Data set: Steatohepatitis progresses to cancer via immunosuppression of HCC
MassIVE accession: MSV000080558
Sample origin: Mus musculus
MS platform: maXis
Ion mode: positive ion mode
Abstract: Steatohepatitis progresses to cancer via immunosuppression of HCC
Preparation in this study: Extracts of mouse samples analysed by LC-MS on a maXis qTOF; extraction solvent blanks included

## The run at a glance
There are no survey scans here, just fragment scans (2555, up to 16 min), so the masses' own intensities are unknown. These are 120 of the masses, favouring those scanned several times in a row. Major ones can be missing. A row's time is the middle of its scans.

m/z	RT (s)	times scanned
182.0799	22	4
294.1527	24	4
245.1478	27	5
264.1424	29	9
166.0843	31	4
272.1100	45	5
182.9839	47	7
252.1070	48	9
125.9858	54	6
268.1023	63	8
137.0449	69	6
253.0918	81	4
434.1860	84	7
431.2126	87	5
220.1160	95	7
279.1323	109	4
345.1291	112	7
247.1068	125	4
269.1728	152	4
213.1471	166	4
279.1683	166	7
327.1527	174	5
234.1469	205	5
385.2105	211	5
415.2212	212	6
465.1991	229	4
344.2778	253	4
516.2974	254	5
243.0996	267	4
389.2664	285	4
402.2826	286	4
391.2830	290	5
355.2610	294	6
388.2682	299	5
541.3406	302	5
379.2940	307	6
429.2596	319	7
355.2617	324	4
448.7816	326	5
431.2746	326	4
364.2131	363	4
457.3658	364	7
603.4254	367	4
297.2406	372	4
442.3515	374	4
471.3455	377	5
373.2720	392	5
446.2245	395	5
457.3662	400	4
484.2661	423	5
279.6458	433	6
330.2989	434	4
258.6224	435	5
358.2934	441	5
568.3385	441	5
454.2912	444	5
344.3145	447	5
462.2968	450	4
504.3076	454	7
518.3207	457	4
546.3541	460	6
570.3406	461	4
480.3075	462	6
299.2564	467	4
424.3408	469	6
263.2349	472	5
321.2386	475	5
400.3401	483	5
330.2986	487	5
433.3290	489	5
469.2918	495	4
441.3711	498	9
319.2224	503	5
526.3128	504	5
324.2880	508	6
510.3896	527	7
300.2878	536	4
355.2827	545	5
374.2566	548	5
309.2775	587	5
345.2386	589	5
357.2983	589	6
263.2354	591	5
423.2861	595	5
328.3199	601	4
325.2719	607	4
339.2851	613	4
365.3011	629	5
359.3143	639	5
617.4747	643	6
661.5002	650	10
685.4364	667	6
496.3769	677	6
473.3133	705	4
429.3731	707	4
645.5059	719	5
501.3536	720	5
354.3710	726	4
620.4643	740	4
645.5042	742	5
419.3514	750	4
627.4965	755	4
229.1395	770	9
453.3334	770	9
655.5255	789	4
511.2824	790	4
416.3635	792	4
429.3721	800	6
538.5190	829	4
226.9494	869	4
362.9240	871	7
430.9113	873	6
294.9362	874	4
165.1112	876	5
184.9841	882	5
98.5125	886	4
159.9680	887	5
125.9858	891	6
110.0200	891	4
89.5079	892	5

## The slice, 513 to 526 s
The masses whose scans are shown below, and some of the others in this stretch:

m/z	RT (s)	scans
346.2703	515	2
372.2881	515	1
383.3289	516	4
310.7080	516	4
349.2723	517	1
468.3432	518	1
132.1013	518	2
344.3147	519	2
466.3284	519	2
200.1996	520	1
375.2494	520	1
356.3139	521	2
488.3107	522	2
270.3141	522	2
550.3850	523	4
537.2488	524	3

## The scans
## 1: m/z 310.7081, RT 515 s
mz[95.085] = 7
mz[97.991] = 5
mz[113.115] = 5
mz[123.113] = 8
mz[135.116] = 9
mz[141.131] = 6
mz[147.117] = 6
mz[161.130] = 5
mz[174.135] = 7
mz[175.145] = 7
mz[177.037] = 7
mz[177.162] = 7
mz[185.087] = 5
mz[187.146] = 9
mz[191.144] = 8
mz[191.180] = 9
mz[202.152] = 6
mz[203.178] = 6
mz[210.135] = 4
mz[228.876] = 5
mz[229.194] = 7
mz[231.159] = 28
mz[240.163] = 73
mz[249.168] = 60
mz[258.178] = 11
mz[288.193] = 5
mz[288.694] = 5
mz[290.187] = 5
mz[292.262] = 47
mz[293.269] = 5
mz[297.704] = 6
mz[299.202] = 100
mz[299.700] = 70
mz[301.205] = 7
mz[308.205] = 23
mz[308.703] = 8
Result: Low-mass fragments fit 95.085 C7H11+. No confident formula. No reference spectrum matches.

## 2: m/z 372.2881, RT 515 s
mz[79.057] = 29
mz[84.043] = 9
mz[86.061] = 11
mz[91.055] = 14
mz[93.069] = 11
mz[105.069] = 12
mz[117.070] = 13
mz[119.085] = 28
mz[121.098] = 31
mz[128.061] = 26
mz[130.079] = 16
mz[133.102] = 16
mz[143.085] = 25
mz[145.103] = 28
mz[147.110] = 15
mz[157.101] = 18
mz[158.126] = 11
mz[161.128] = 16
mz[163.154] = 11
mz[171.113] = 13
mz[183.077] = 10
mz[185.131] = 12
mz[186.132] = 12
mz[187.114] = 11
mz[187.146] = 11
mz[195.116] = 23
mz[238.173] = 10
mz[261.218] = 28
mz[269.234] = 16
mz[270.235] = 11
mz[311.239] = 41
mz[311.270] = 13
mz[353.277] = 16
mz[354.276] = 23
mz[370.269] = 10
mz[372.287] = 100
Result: Tentative composition C24H38NO2+.

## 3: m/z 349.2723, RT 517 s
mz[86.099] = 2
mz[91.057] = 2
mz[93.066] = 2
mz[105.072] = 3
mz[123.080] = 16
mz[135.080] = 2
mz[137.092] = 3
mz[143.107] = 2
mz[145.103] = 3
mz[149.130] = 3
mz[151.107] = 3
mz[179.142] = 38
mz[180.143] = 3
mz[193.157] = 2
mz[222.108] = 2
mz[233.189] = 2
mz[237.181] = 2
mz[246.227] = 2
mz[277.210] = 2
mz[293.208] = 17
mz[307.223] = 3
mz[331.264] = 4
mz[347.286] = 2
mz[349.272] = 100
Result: Ion C22H37O3+, likely [M+H]+ of C22H36O3; structure open.
Assigned peaks:
- 123.080: C8H11O+
- 135.080: C9H11O+
- 143.107: C8H15O2+
- 149.130: C11H17+
- 179.142: C12H19O+ (C10H18O2 lost)
- 193.157: C13H21O+ (C9H16O2 lost)
- 233.189: C16H25O+ (C6H12O2 lost)
- 293.208: C18H29O3+ (C4H8 lost)
- 307.223: C19H31O3+ (C3H6 lost)
- 331.264: C22H35O2+ (H2O lost)
- 349.272: C22H37O3+ precursor
Chance of each structure for C22H36O3 [M+H]+:
- CCCC=Cc1oc(CCCCCCCCCCC(=O)O)c(C)c1C (21%)
- 12,15-Epoxy-13,14-dimethyleicosa-10,12,14-trienoic acid, CCCCCc1oc(C=CCCCCCCCCC(=O)O)c(C)c1C (12%)
- other (67%)

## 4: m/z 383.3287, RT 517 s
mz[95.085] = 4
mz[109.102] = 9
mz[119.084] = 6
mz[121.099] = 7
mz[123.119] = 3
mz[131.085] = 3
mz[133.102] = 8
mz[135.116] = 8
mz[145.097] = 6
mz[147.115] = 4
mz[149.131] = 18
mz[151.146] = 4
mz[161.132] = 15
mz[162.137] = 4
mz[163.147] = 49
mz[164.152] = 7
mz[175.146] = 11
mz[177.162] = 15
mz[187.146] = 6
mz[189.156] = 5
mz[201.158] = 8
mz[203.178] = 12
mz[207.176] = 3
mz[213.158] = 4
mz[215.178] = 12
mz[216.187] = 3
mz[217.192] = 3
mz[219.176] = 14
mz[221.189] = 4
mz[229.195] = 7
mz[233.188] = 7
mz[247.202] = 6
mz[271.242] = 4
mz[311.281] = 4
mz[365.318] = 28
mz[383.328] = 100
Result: Ion formula C27H43O+; adduct and structure open.
Assigned peaks:
- 95.085: C7H11+
- 109.102: C8H13+
- 119.084: C9H11+
- 121.099: C9H13+
- 131.085: C10H11+
- 133.102: C10H13+
- 135.116: C10H15+
- 147.115: C11H15+
- 149.131: C11H17+
- 151.146: C11H19+
- 161.132: C12H17+
- 163.147: C12H19+
- 175.146: C13H19+
- 177.162: C13H21+
- 187.146: C14H19+ (C13H24O lost)
- 203.178: C15H23+ (C12H20O lost)
- 215.178: C16H23+ (C11H20O lost)
- 221.189: C15H25O+ (C12H18 lost)
- 229.195: C17H25+ (C10H18O lost)
- 233.188: C16H25O+ (C11H18 lost)
- 247.202: C17H27O+ (C10H16 lost)
- 271.242: C20H31+ (C7H12O lost)
- 365.318: C27H41+ (H2O lost)

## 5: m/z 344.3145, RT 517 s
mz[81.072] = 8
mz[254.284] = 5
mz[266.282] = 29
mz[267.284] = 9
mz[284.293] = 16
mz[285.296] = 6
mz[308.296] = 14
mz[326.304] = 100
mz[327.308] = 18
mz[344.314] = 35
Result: Likely the lipid Cer 20:0;O2 (C20H41NO3, [M+H]+).
Assigned peaks:
- 254.284: C17H36N+ (C3H6O3 lost)
- 266.282: C18H36N+ (C2H6O3 lost)
- 284.293: C18H38NO+ (C2H4O2 lost)
- 326.304: C20H40NO2+ (H2O lost)
- 344.314: C20H42NO3+ precursor

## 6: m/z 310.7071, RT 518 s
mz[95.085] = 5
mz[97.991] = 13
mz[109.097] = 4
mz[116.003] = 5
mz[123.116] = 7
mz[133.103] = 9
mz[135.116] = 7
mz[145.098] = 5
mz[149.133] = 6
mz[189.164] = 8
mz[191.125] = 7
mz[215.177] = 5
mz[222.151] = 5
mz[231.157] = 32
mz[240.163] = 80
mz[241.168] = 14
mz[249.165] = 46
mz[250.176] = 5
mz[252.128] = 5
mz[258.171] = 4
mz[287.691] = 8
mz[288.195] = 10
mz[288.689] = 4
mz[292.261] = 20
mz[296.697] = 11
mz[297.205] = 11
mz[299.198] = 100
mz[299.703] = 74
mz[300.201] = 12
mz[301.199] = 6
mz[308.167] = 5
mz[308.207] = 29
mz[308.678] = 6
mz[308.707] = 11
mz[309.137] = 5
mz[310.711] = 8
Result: No confident formula. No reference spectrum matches.

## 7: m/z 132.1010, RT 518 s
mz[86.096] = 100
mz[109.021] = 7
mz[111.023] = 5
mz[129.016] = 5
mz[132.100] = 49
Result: [M+H]+ of C6H13NO2; a weak lead is Leucine, CC(C)CC(N)C(=O)O or something close to it. Likely class: Carboxylic acids and derivatives.
Assigned peaks:
- 86.096: C5H12N+ (CH2O2 lost)
- 132.100: C6H14NO2+ precursor

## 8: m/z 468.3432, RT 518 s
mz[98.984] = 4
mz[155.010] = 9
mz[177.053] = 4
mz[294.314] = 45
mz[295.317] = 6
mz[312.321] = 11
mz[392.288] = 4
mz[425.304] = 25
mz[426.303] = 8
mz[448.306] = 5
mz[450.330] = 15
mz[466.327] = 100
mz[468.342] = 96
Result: Ion formula C23H51NO6P+; adduct and structure open.

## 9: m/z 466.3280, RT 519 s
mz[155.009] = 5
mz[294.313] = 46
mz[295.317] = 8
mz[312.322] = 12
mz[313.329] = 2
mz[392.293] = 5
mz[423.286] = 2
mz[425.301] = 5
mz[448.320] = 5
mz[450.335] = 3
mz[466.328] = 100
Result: Ion C23H49NO6P+, likely [M+H]+ of C23H48NO6P; structure open. Likely class: Glycerophospholipids.
Assigned peaks:
- 155.009: C3H8O5P+
- 294.313: C20H40N+ (C3H9O6P lost)
- 312.322: C20H42NO+ (C3H7O5P lost)
- 392.293: C20H43NO4P+ (C3H6O2 lost)
- 423.286: C21H44O6P+ (C2H5N lost)
- 425.301: C21H46O6P+ (C2H3N lost)
- 448.320: C23H47NO5P+ (H2O lost)
- 466.328: C23H49NO6P+ precursor
Chance of each structure for C23H48NO6P [M+H]+:
- CCCCCCCCC=CCCCCCCCCNCCOP(=O)(O)OCC(O)CO (in silico) (9%)
- other (91%)

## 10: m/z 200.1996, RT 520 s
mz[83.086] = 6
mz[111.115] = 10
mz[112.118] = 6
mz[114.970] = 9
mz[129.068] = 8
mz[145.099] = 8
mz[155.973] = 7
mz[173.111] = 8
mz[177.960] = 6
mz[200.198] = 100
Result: Tentative composition C12H26NO+.

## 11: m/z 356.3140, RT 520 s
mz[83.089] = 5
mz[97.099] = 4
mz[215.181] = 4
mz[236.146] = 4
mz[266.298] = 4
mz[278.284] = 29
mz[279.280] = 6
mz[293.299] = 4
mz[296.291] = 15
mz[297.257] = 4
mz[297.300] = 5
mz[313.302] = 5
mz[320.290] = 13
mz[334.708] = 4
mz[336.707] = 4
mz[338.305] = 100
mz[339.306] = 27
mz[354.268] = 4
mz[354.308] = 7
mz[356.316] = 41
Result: Tentative composition C21H42NO3+. A better scan would help confirm this.
Assigned peaks:
- 278.284: C19H36N+ (C2H6O3 lost)
- 296.291: C19H38NO+ (C2H4O2 lost)
- 320.290: C21H38NO+ (2 H2O lost)
- 338.305: C21H40NO2+ (H2O lost)
- 356.316: C21H42NO3+ precursor

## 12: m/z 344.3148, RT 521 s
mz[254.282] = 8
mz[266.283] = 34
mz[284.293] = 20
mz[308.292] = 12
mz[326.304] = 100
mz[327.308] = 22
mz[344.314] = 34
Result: Likely the lipid Cer 20:0;O2 (C20H41NO3, [M+H]+).
Assigned peaks:
- 254.282: C17H36N+ (C3H6O3 lost)
- 266.283: C18H36N+ (C2H6O3 lost)
- 284.293: C18H38NO+ (C2H4O2 lost)
- 308.292: C20H38NO+ (2 H2O lost)
- 326.304: C20H40NO2+ (H2O lost)
- 344.314: C20H42NO3+ precursor

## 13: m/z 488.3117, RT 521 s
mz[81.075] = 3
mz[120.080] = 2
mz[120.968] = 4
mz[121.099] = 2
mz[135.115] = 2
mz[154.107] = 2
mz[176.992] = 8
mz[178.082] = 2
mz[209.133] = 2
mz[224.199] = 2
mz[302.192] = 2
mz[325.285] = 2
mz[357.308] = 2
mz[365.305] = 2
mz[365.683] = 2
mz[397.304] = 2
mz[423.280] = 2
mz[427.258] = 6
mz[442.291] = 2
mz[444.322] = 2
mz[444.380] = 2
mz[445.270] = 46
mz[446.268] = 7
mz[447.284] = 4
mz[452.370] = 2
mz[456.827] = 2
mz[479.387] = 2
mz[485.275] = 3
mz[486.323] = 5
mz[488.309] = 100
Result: Elutes with scan 9, and together they fit one molecule, C23H48NO6P, as [M+H]+ there and [M+Na]+ here. Tentatively the lipid LPE O-18:1 (C23H48NO6P, [M+Na]+).
Assigned peaks:
- 120.080: C8H10N+
- 120.968: C2H2O4P+
- 135.115: C10H15+
- 176.992: C3H7NaO5P+
- 209.133: C16H17+
- 224.199: C14H26NO+
- 397.304: C20H46O5P+ (C3H2NNaO lost)
- 427.258: C21H41NaO5P+ (C2H7NO lost)
- 444.322: C22H48NNaO4P+ (CO2 lost)
- 445.270: C21H43NaO6P+ (C2H5N lost)
- 488.309: C23H48NNaO6P+ precursor

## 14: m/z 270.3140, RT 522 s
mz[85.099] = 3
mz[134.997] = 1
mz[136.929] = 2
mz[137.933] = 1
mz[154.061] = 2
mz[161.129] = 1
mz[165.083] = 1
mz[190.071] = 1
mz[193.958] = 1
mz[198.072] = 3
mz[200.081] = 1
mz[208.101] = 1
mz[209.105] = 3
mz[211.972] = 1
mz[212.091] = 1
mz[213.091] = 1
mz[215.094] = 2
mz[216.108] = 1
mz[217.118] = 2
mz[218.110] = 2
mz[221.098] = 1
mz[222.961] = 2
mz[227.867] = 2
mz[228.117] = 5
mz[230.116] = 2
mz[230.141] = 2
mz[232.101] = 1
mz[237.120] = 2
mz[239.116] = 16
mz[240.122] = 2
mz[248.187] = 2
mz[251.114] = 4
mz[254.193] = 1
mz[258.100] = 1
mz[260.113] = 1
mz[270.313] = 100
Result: Tentative composition C18H40N+.

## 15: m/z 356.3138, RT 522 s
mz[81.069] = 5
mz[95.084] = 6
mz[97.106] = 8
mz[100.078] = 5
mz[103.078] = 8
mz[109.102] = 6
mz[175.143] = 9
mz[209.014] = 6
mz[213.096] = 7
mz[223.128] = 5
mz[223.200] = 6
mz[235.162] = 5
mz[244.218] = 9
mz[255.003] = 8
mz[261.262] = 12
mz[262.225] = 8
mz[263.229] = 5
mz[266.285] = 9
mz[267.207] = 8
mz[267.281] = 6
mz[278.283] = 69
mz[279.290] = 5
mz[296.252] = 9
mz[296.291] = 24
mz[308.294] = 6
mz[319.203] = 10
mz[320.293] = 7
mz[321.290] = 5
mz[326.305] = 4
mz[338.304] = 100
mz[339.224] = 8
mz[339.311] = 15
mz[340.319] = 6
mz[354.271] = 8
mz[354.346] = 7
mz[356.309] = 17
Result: Tentative composition C21H42NO3+. A better scan would help confirm this.
Assigned peaks:
- 81.069: C6H9+
- 95.084: C7H11+
- 109.102: C8H13+
- 266.285: C18H36N+ (C3H6O3 lost)
- 278.283: C19H36N+ (C2H6O3 lost)
- 296.291: C19H38NO+ (C2H4O2 lost)
- 308.294: C20H38NO+ (CH4O2 lost)
- 320.293: C21H38NO+ (2 H2O lost)
- 326.305: C20H40NO2+ (CH2O lost)
- 338.304: C21H40NO2+ (H2O lost)

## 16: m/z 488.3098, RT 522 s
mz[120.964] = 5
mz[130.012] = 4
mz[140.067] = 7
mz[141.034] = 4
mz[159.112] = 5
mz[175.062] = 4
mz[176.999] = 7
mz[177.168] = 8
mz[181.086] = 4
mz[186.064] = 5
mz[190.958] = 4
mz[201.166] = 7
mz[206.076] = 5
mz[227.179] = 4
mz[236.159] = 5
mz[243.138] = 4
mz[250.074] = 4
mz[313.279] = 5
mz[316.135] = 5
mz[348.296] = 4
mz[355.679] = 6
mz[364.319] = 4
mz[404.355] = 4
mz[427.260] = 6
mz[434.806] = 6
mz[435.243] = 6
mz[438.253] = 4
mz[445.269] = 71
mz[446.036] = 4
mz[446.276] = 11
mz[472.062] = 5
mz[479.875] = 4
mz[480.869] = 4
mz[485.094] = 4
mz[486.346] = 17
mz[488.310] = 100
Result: Comes out with scan 9, and the two masses fit one molecule, C23H48NO6P, as [M+H]+ there and [M+Na]+ here. Tentatively the lipid LPE O-18:1 (C23H48NO6P, [M+Na]+).
Assigned peaks:
- 140.067: C5H11NNaO2+
- 181.086: C10H13O3+
- 227.179: C17H23+
- 243.138: C16H19O2+
- 364.319: C21H43NNaO2+ (C2H5O4P lost)
- 427.260: C21H41NaO5P+ (C2H7NO lost)
- 445.269: C21H43NaO6P+ (C2H5N lost)
- 488.310: C23H48NNaO6P+ precursor

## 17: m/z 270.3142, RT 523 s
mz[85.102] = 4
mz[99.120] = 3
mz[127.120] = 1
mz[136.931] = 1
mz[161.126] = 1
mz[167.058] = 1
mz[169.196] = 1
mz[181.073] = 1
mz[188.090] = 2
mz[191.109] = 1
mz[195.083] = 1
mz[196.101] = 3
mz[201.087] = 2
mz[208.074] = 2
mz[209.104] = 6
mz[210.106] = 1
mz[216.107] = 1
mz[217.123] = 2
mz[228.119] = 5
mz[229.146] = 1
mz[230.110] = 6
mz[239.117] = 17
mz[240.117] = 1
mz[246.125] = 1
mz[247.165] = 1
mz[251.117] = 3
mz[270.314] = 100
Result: Tentative composition C18H40N+.

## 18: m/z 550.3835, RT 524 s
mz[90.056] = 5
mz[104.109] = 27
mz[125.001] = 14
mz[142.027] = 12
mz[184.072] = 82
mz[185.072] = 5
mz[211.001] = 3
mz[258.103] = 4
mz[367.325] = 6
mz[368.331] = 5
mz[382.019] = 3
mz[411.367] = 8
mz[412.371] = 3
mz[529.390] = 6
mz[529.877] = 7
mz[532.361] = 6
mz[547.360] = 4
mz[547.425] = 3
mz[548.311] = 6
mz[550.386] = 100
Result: Tentatively the lipid LPC 20:1 (C28H56NO7P, [M+H]+).
Assigned peaks:
- 184.072: C5H15NO4P+
- 368.331: C26H42N+
- 550.386: C28H57NO7P+ precursor

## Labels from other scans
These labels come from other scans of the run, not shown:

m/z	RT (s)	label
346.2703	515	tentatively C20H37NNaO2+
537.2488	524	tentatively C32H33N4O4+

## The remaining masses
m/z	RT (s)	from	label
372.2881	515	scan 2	tentatively C24H38NO2+
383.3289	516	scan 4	C27H43O+
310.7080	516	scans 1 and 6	unknown
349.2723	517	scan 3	probably C22H36O3 [M+H]+
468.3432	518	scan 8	probably C23H51NO6P+
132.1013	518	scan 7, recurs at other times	tentatively Leucine or an isomer, C6H13NO2 [M+H]+ (perhaps background, or a peak's tail)
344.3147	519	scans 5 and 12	likely Cer 20:0;O2, C20H41NO3 [M+H]+
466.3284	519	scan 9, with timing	probably [M+H]+ of the molecule that gives 488.3107 (tentatively LPE O-18:1)
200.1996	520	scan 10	tentatively C12H26NO+
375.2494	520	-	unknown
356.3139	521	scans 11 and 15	tentatively C21H42NO3+
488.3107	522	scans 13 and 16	tentatively LPE O-18:1, C23H48NO6P [M+Na]+
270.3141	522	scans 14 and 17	tentatively C18H40N+
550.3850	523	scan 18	tentatively LPC 20:1, C28H56NO7P [M+H]+

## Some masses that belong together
- At 522 s, 2 masses probably come from one molecule, tentatively LPE O-18:1 (C23H48NO6P): 488.3107 [M+Na]+ and 466.3284 [M+H]+.